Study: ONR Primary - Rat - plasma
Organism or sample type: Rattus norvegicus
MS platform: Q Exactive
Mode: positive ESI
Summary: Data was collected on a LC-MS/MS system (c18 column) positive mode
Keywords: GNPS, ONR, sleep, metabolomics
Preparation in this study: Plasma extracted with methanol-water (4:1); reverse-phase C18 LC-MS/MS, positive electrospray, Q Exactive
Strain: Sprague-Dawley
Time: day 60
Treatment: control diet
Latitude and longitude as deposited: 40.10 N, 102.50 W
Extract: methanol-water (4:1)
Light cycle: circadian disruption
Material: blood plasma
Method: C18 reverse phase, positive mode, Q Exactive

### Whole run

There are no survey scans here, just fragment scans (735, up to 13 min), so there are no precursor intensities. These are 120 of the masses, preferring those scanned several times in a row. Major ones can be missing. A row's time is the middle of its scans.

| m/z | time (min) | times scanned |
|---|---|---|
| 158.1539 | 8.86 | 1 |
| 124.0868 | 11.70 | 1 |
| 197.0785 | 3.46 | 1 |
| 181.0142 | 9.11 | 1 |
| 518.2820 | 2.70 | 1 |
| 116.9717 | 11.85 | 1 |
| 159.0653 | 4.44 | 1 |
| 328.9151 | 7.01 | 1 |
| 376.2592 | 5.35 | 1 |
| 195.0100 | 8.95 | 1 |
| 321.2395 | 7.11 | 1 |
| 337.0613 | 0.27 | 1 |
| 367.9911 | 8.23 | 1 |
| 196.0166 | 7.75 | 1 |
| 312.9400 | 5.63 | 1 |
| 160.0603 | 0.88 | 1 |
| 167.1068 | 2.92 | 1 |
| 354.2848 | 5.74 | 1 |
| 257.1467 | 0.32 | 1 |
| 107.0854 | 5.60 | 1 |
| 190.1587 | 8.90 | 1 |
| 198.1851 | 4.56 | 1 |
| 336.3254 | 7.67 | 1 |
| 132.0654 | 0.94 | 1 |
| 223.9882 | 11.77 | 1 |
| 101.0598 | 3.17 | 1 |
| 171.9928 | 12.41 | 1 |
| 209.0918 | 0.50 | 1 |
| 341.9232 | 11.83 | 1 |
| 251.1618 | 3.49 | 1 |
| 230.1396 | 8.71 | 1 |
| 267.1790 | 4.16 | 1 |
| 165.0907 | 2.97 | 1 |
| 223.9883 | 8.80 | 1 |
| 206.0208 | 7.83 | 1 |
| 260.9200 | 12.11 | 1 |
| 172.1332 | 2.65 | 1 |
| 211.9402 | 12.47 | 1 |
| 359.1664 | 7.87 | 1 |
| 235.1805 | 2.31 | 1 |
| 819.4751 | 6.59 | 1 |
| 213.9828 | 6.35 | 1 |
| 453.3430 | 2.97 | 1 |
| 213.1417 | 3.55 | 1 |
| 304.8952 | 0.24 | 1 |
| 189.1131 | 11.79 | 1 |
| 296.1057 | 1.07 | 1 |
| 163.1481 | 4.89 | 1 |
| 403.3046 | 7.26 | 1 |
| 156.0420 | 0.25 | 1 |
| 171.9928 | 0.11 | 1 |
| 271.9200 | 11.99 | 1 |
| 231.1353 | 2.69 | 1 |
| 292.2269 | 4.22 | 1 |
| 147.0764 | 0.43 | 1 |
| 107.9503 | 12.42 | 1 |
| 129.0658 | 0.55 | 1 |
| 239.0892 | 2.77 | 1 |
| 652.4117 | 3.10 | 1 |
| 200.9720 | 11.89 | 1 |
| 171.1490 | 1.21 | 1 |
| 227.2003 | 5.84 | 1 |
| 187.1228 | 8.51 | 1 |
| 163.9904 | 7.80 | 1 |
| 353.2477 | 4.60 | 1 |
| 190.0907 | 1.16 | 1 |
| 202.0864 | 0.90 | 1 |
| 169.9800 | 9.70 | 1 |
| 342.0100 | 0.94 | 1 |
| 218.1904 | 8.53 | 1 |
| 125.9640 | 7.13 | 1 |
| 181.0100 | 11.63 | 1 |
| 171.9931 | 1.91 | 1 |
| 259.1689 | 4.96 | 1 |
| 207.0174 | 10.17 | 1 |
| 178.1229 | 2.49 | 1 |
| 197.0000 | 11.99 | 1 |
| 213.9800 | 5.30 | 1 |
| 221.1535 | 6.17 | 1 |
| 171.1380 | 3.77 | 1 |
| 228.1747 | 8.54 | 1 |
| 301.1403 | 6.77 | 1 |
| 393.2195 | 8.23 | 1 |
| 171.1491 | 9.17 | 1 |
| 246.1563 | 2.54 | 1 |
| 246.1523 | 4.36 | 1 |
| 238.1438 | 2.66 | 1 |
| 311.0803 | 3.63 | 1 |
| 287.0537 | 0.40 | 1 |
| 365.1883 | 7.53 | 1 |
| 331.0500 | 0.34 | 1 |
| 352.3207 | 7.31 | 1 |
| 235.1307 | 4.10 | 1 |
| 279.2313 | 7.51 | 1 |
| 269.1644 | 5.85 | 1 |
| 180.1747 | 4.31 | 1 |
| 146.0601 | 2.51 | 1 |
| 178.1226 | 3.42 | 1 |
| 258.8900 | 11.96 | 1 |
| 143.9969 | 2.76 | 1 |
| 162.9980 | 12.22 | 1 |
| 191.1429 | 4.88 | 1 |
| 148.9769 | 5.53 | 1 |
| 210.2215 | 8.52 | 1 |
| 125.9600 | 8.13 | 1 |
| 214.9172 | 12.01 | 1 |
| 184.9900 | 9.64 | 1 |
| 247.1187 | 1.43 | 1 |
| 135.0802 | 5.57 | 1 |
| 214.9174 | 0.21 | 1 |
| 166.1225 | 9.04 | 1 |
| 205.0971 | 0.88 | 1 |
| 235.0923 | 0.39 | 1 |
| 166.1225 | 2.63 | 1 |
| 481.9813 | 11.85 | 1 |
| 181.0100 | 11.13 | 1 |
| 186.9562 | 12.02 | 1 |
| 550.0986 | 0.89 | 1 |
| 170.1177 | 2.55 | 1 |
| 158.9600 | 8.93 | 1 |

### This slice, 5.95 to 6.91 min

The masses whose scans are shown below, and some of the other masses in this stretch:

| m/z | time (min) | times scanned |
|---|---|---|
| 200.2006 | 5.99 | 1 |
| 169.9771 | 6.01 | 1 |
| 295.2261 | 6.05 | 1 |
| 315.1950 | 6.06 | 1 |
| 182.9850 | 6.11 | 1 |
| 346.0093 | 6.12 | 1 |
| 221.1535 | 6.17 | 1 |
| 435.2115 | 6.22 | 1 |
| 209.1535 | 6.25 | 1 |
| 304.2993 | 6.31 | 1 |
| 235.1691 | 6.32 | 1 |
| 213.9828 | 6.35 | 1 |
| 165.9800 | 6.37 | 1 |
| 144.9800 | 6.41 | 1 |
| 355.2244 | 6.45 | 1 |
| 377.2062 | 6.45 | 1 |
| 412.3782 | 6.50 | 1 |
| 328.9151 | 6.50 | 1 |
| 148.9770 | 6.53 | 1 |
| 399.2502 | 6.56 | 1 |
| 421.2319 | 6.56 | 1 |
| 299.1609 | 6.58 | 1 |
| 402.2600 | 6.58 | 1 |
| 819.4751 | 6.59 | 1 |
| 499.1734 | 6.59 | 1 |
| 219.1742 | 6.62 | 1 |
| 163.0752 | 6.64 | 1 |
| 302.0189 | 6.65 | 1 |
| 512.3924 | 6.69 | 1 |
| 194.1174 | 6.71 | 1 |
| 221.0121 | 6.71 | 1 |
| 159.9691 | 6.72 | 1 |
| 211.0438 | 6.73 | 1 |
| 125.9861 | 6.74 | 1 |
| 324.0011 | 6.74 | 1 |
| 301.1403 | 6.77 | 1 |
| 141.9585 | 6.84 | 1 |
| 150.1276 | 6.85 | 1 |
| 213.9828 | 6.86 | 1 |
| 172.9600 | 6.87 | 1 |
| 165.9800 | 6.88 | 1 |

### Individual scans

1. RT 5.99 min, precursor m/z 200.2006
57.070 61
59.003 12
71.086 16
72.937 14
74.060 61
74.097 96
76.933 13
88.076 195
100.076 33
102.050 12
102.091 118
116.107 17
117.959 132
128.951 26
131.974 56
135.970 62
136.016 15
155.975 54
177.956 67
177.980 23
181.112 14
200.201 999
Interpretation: C12H26NO+; most likely C12H25NO as [M+H]+. No structure assigned. (p = 0.97).
Peak assignments:
m/z 200.201 C12H26NO+ precursor
m/z 116.107 C6H14NO+ (C6H12 lost)
m/z 102.091 C5H12NO+ (C7H14 lost)
m/z 100.076 C5H10NO+
m/z 88.076 C4H10NO+
m/z 74.097 C4H12N+
m/z 74.060 C3H8NO+
m/z 71.086 C5H11+
m/z 57.070 C4H9+
Chance of each structure for C12H25NO [M+H]+:
N,N-diethyloctanamide, CCCCCCCC(=O)N(CC)CC 0.09
Dodecanamide, CCCCCCCCCCCC(N)=O 0.07
something else 0.84

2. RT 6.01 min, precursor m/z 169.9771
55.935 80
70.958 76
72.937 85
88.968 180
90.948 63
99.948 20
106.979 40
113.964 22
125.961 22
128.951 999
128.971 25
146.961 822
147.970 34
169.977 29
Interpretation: Reads as inorganic or metal-containing ion. (p = 0.80)

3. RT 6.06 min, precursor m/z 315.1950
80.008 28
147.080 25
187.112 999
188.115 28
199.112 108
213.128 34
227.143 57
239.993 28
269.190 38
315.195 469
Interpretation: Putatively 1,4a-dimethyl-9-oxo-7-propan-2-yl-3,4,10,10a-tetrahydro-2H-phenanthrene-1-carboxylic acid (C20H26O3, [M+H]+): CC(C)c1ccc2c(c1)C(=O)CC1C(C)(C(=O)O)CCCC21C A positional isomer or stereoisomer could give the same spectrum.
Peak assignments:
m/z 315.195 C20H27O3+ precursor
m/z 269.190 C19H25O+ (CH2O2 lost)
m/z 227.143 C16H19O+ (C4H8O2 lost)
m/z 213.128 C15H17O+
m/z 199.112 C14H15O+
m/z 187.112 C13H15O+
m/z 147.080 C10H11O+

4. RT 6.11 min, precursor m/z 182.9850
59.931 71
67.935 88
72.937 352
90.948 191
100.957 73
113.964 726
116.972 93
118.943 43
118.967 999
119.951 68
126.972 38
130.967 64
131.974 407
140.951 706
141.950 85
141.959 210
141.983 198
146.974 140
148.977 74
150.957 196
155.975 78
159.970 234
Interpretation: Reads as inorganic or metal-containing ion. (p = 0.80)

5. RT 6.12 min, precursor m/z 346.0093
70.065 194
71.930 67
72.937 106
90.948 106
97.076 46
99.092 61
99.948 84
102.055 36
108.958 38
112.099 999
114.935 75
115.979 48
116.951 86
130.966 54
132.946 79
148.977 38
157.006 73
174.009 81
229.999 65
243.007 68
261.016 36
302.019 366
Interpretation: Reads as iron adduct ion (FeC10H14N2O8+). (p = 0.67)

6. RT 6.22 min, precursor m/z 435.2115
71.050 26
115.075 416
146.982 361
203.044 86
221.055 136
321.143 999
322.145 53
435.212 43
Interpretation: C18H37NaO8P+; most likely C18H37O8P as [M+Na]+. No structure assigned. (p = 0.98).
Peak assignments:
m/z 435.212 C18H37NaO8P+ precursor
m/z 321.143 C12H27NaO6P+
m/z 221.055 C6H15NaO5P+
m/z 203.044 C6H13NaO4P+
m/z 146.982 C2H5NaO4P+
m/z 115.075 C6H11O2+
Chance of each structure for C18H37O8P [M+Na]+:
bis(2-butoxyethyl) 2-(4-oxobutoxy)ethyl phosphate, CCCCOCCOP(=O)(OCCOCCCC)OCCOCCCC=O 0.11
CCCCOCCOP(=O)(OCCOCCCC)OCCOC(=O)CCC (in silico) 0.08
CCCCOCCOP(=O)(OCCOCCCC)OCCOC(=O)C(C)C (in silico) 0.03
something else 0.78

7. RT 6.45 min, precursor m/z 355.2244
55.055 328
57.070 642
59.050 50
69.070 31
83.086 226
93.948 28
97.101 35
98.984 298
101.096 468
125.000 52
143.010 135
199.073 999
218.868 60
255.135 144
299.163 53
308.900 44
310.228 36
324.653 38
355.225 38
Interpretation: C16H36O6P+; most likely C16H35O6P as [M+H]+. No structure assigned. (p = 0.96).
Peak assignments:
m/z 355.225 C16H36O6P+ precursor
m/z 299.163 C12H28O6P+ (C4H8 lost)
m/z 255.135 C10H24O5P+
m/z 199.073 C6H16O5P+
m/z 143.010 C2H8O5P+
m/z 125.000 C2H6O4P+
m/z 101.096 C6H13O+
m/z 98.984 H4O4P+
m/z 83.086 C6H11+
m/z 59.050 C3H7O+
m/z 57.070 C4H9+
m/z 55.055 C4H7+
Chance of each structure for C16H35O6P [M+H]+:
CCCCOCCOP(=O)(OCCCC)OCCOCCCC (in silico) 0.22
something else 0.78

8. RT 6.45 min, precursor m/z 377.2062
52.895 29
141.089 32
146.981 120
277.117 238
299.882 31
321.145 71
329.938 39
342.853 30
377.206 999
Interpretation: Elutes with scan 7, and the two masses fit one molecule, C16H35O6P, as [M+H]+ there and [M+Na]+ here. The ion is then C16H35NaO6P+.
Peak assignments:
m/z 377.206 C16H35NaO6P+ precursor
m/z 321.145 C12H27NaO6P+ (C4H8 lost)
m/z 277.117 C10H23NaO5P+
m/z 146.981 C2H5NaO4P+
m/z 141.089 C6H14NaO2+
Chance of each structure for C16H35O6P [M+Na]+:
CCCCOCCOP(=O)(OCCCC)OCCOCCCC (in silico) 0.22
something else 0.78

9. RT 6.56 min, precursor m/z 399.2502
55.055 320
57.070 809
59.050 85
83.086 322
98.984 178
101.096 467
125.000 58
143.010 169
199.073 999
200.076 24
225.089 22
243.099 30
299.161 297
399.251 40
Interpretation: [M+H]+ of C18H39O7P: Tri(butoxyethyl)phosphate, CCCCOCCOP(=O)(OCCOCCCC)OCCOCCCC. (p = 0.97).
Peak assignments:
m/z 399.251 C18H40O7P+ precursor
m/z 299.161 C12H28O6P+
m/z 199.073 C6H16O5P+
m/z 143.010 C2H8O5P+
m/z 125.000 C2H6O4P+
m/z 101.096 C6H13O+
m/z 98.984 H4O4P+
m/z 83.086 C6H11+
m/z 59.050 C3H7O+
m/z 57.070 C4H9+
m/z 55.055 C4H7+
Chance of each structure for C18H39O7P [M+H]+:
Tri(butoxyethyl)phosphate, CCCCOCCOP(=O)(OCCOCCCC)OCCOCCCC 0.97
something else 0.03

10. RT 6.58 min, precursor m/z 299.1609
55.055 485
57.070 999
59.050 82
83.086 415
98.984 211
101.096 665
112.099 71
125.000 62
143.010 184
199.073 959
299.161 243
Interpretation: Neutral formula C12H27O6P ([M+H]+); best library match Bis(2-butoxyethyl) hydrogen phosphate, SMILES CCCCOCCOP(=O)(O)OCCOCCCC. Stereochemistry is not determined.
Peak assignments:
m/z 299.161 C12H28O6P+ precursor
m/z 199.073 C6H16O5P+
m/z 143.010 C2H8O5P+
m/z 101.096 C6H13O+
m/z 98.984 H4O4P+
m/z 83.086 C6H11+
m/z 59.050 C3H7O+
m/z 57.070 C4H9+
m/z 55.055 C4H7+

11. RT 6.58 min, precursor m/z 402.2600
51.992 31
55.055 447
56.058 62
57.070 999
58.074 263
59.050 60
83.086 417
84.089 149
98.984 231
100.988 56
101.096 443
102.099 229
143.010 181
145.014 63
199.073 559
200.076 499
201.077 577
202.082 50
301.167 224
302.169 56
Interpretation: No confident match or formula.

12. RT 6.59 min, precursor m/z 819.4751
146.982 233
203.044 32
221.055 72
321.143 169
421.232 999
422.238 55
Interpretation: Appears at about the same time as scan 9, and the two masses fit one molecule, C18H39O7P, as [M+H]+ there and [2M+Na]+ here. The ion is then C36H78NaO14P2+.
Peak assignments:
m/z 421.232 C18H39NaO7P+
m/z 321.143 C12H27NaO6P+
m/z 221.055 C6H15NaO5P+

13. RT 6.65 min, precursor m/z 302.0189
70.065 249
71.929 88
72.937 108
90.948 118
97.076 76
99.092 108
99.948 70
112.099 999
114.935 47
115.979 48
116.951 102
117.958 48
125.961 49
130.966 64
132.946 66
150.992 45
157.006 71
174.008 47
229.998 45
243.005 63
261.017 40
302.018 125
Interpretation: Unknown.

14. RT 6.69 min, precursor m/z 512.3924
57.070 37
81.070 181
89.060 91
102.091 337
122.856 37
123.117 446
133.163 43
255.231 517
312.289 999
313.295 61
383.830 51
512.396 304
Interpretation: C29H54NO6+; most likely C29H53NO6 as [M+H]+. No structure assigned. (p = 0.76).
Peak assignments:
m/z 512.396 C29H54NO6+ precursor
m/z 312.289 C19H38NO2+
m/z 255.231 C16H31O2+
m/z 123.117 C9H15+
m/z 102.091 C5H12NO+
m/z 81.070 C6H9+
Chance of each structure for C29H53NO6 [M+H]+:
CCCCCCCCCCCCCC(=O)OCCN1C(C)(C)CC(OC(=O)CCC(=O)O)CC1(C)C (in silico) 0.17
something else 0.83

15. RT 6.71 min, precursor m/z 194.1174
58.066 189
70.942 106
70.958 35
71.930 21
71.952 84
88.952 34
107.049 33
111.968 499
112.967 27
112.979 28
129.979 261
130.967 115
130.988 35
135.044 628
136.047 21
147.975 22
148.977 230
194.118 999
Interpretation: Tentatively (4-carboxyphenyl)methyl-trimethylazanium, C[N+](C)(C)Cc1ccc(C(=O)O)cc1 (C11H16NO2, [M]+).

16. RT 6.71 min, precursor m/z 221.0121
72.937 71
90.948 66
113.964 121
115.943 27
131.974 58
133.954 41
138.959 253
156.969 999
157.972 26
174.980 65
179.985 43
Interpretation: Reads as inorganic or metal-containing ion. (p = 0.80)

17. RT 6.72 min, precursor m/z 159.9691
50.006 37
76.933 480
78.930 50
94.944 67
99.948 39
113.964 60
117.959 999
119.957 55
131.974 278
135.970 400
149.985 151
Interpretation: Reads as inorganic or metal-containing ion. (p = 0.80)

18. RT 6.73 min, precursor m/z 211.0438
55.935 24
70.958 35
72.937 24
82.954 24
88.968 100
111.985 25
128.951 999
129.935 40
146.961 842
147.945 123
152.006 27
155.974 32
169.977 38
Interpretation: Reads as inorganic or metal-containing ion. (p = 0.80)

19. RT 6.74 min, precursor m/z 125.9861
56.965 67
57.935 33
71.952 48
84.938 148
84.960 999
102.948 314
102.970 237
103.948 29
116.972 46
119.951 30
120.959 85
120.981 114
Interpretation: Reads as inorganic or metal-containing ion. (p = 0.80)

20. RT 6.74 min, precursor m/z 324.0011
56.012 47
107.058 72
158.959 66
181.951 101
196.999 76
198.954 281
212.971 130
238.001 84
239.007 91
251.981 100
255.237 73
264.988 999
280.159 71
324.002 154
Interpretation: Candidate ion formulas, none certain: C9H10NO10S+, score 0.12.

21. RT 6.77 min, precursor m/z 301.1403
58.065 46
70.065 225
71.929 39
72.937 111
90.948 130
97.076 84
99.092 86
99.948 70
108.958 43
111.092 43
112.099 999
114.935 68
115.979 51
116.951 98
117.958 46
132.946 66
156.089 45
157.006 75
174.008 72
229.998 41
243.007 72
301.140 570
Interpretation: Unknown.

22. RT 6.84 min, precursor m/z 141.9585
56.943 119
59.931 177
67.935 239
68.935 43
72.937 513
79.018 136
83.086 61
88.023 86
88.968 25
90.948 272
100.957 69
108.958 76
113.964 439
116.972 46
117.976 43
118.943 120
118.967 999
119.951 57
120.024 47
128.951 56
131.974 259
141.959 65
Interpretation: Reads as inorganic or metal-containing ion. (p = 0.80)

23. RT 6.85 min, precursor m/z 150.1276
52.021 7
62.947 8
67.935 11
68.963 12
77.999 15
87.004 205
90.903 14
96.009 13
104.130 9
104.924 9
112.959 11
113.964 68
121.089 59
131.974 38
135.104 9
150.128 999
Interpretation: The ion is C10H16N+.

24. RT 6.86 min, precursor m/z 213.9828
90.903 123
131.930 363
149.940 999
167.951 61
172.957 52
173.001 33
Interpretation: Reads as inorganic or metal-containing ion. (p = 0.80)

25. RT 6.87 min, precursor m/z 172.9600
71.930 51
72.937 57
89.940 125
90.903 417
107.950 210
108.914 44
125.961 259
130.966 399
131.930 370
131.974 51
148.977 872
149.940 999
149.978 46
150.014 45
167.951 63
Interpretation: Reads as inorganic or metal-containing ion. (p = 0.80)

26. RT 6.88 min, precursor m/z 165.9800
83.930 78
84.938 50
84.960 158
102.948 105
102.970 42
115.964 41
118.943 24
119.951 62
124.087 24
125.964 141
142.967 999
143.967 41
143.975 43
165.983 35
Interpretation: Reads as inorganic or metal-containing ion. (p = 0.80)

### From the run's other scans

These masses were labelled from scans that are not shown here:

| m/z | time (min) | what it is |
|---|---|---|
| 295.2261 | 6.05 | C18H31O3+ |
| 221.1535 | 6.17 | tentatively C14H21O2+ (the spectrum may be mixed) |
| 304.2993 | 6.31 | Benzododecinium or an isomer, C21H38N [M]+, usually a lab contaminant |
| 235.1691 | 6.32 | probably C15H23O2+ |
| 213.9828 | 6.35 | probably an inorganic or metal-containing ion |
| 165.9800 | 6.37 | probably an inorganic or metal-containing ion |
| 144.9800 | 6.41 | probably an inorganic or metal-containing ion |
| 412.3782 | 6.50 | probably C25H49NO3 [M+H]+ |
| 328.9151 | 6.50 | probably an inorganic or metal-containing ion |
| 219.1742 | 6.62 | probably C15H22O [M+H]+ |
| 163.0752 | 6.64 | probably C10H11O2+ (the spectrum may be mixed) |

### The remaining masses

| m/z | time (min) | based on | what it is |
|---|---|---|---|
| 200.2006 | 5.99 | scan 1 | probably C12H25NO [M+H]+ |
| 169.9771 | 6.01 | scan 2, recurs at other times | probably an inorganic or metal-containing ion (perhaps background, or a peak's tail) |
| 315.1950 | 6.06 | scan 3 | putatively 1,4a-dimethyl-9-oxo-7-propan-2-yl-3,4,10,10a-tetrahydro-2H-phenanthrene-1-carboxylic acid, C20H26O3 [M+H]+ |
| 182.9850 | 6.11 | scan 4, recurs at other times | probably an inorganic or metal-containing ion (perhaps background, or a peak's tail) |
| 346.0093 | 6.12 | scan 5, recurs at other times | probably an iron adduct ion (perhaps background, or a peak's tail) |
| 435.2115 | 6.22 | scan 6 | probably C18H37O8P [M+Na]+ |
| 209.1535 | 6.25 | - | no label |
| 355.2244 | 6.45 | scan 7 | probably C16H35O6P [M+H]+ |
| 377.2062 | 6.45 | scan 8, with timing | probably [M+Na]+ of the molecule that gives 355.2244 (C16H35O6P) |
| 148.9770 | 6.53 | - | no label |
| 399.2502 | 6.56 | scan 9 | Tri(butoxyethyl)phosphate, C18H39O7P [M+H]+, usually a lab contaminant |
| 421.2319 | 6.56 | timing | probably [M+Na]+ of the molecule that gives 399.2502 (Tri(butoxyethyl)phosphate), usually a lab contaminant |
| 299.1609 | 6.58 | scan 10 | putatively Bis(2-butoxyethyl) hydrogen phosphate, C12H27O6P [M+H]+, usually a lab contaminant |
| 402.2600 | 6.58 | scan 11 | no label |
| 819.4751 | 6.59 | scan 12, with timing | probably [2M+Na]+ of the molecule that gives 399.2502 (Tri(butoxyethyl)phosphate), usually a lab contaminant |
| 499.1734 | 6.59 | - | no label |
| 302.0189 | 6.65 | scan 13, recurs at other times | no label (perhaps background, or a peak's tail) |
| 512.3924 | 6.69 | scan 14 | probably C29H53NO6 [M+H]+ |
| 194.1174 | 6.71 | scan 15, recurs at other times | tentatively (4-carboxyphenyl)methyl-trimethylazanium, C11H16NO2 [M]+, usually a lab contaminant (perhaps background, or a peak's tail) |
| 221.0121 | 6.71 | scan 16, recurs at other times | probably an inorganic or metal-containing ion (perhaps background, or a peak's tail) |
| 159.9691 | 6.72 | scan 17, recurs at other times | probably an inorganic or metal-containing ion (perhaps background, or a peak's tail) |
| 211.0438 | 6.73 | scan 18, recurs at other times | probably an inorganic or metal-containing ion (perhaps background, or a peak's tail) |
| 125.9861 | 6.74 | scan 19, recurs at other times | probably an inorganic or metal-containing ion (perhaps background, or a peak's tail) |
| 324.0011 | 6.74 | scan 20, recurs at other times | no label (perhaps background, or a peak's tail) |
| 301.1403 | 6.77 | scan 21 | no label |
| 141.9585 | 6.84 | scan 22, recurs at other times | probably an inorganic or metal-containing ion (perhaps background, or a peak's tail) |
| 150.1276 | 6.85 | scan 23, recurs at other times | probably C10H16N+ (perhaps background, or a peak's tail) |
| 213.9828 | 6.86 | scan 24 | probably an inorganic or metal-containing ion |
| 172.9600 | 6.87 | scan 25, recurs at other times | probably an inorganic or metal-containing ion (perhaps background, or a peak's tail) |
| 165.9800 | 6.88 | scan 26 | probably an inorganic or metal-containing ion |

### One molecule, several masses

- At 6.45 min, 2 masses probably come from one molecule, C16H35O6P: 355.2244 [M+H]+ and 377.2062 [M+Na]+.
- At 6.56 min, 3 masses probably come from one molecule, Tri(butoxyethyl)phosphate (C18H39O7P), usually a lab contaminant: 399.2502 [M+H]+, 421.2319 [M+Na]+ and 819.4751 [2M+Na]+.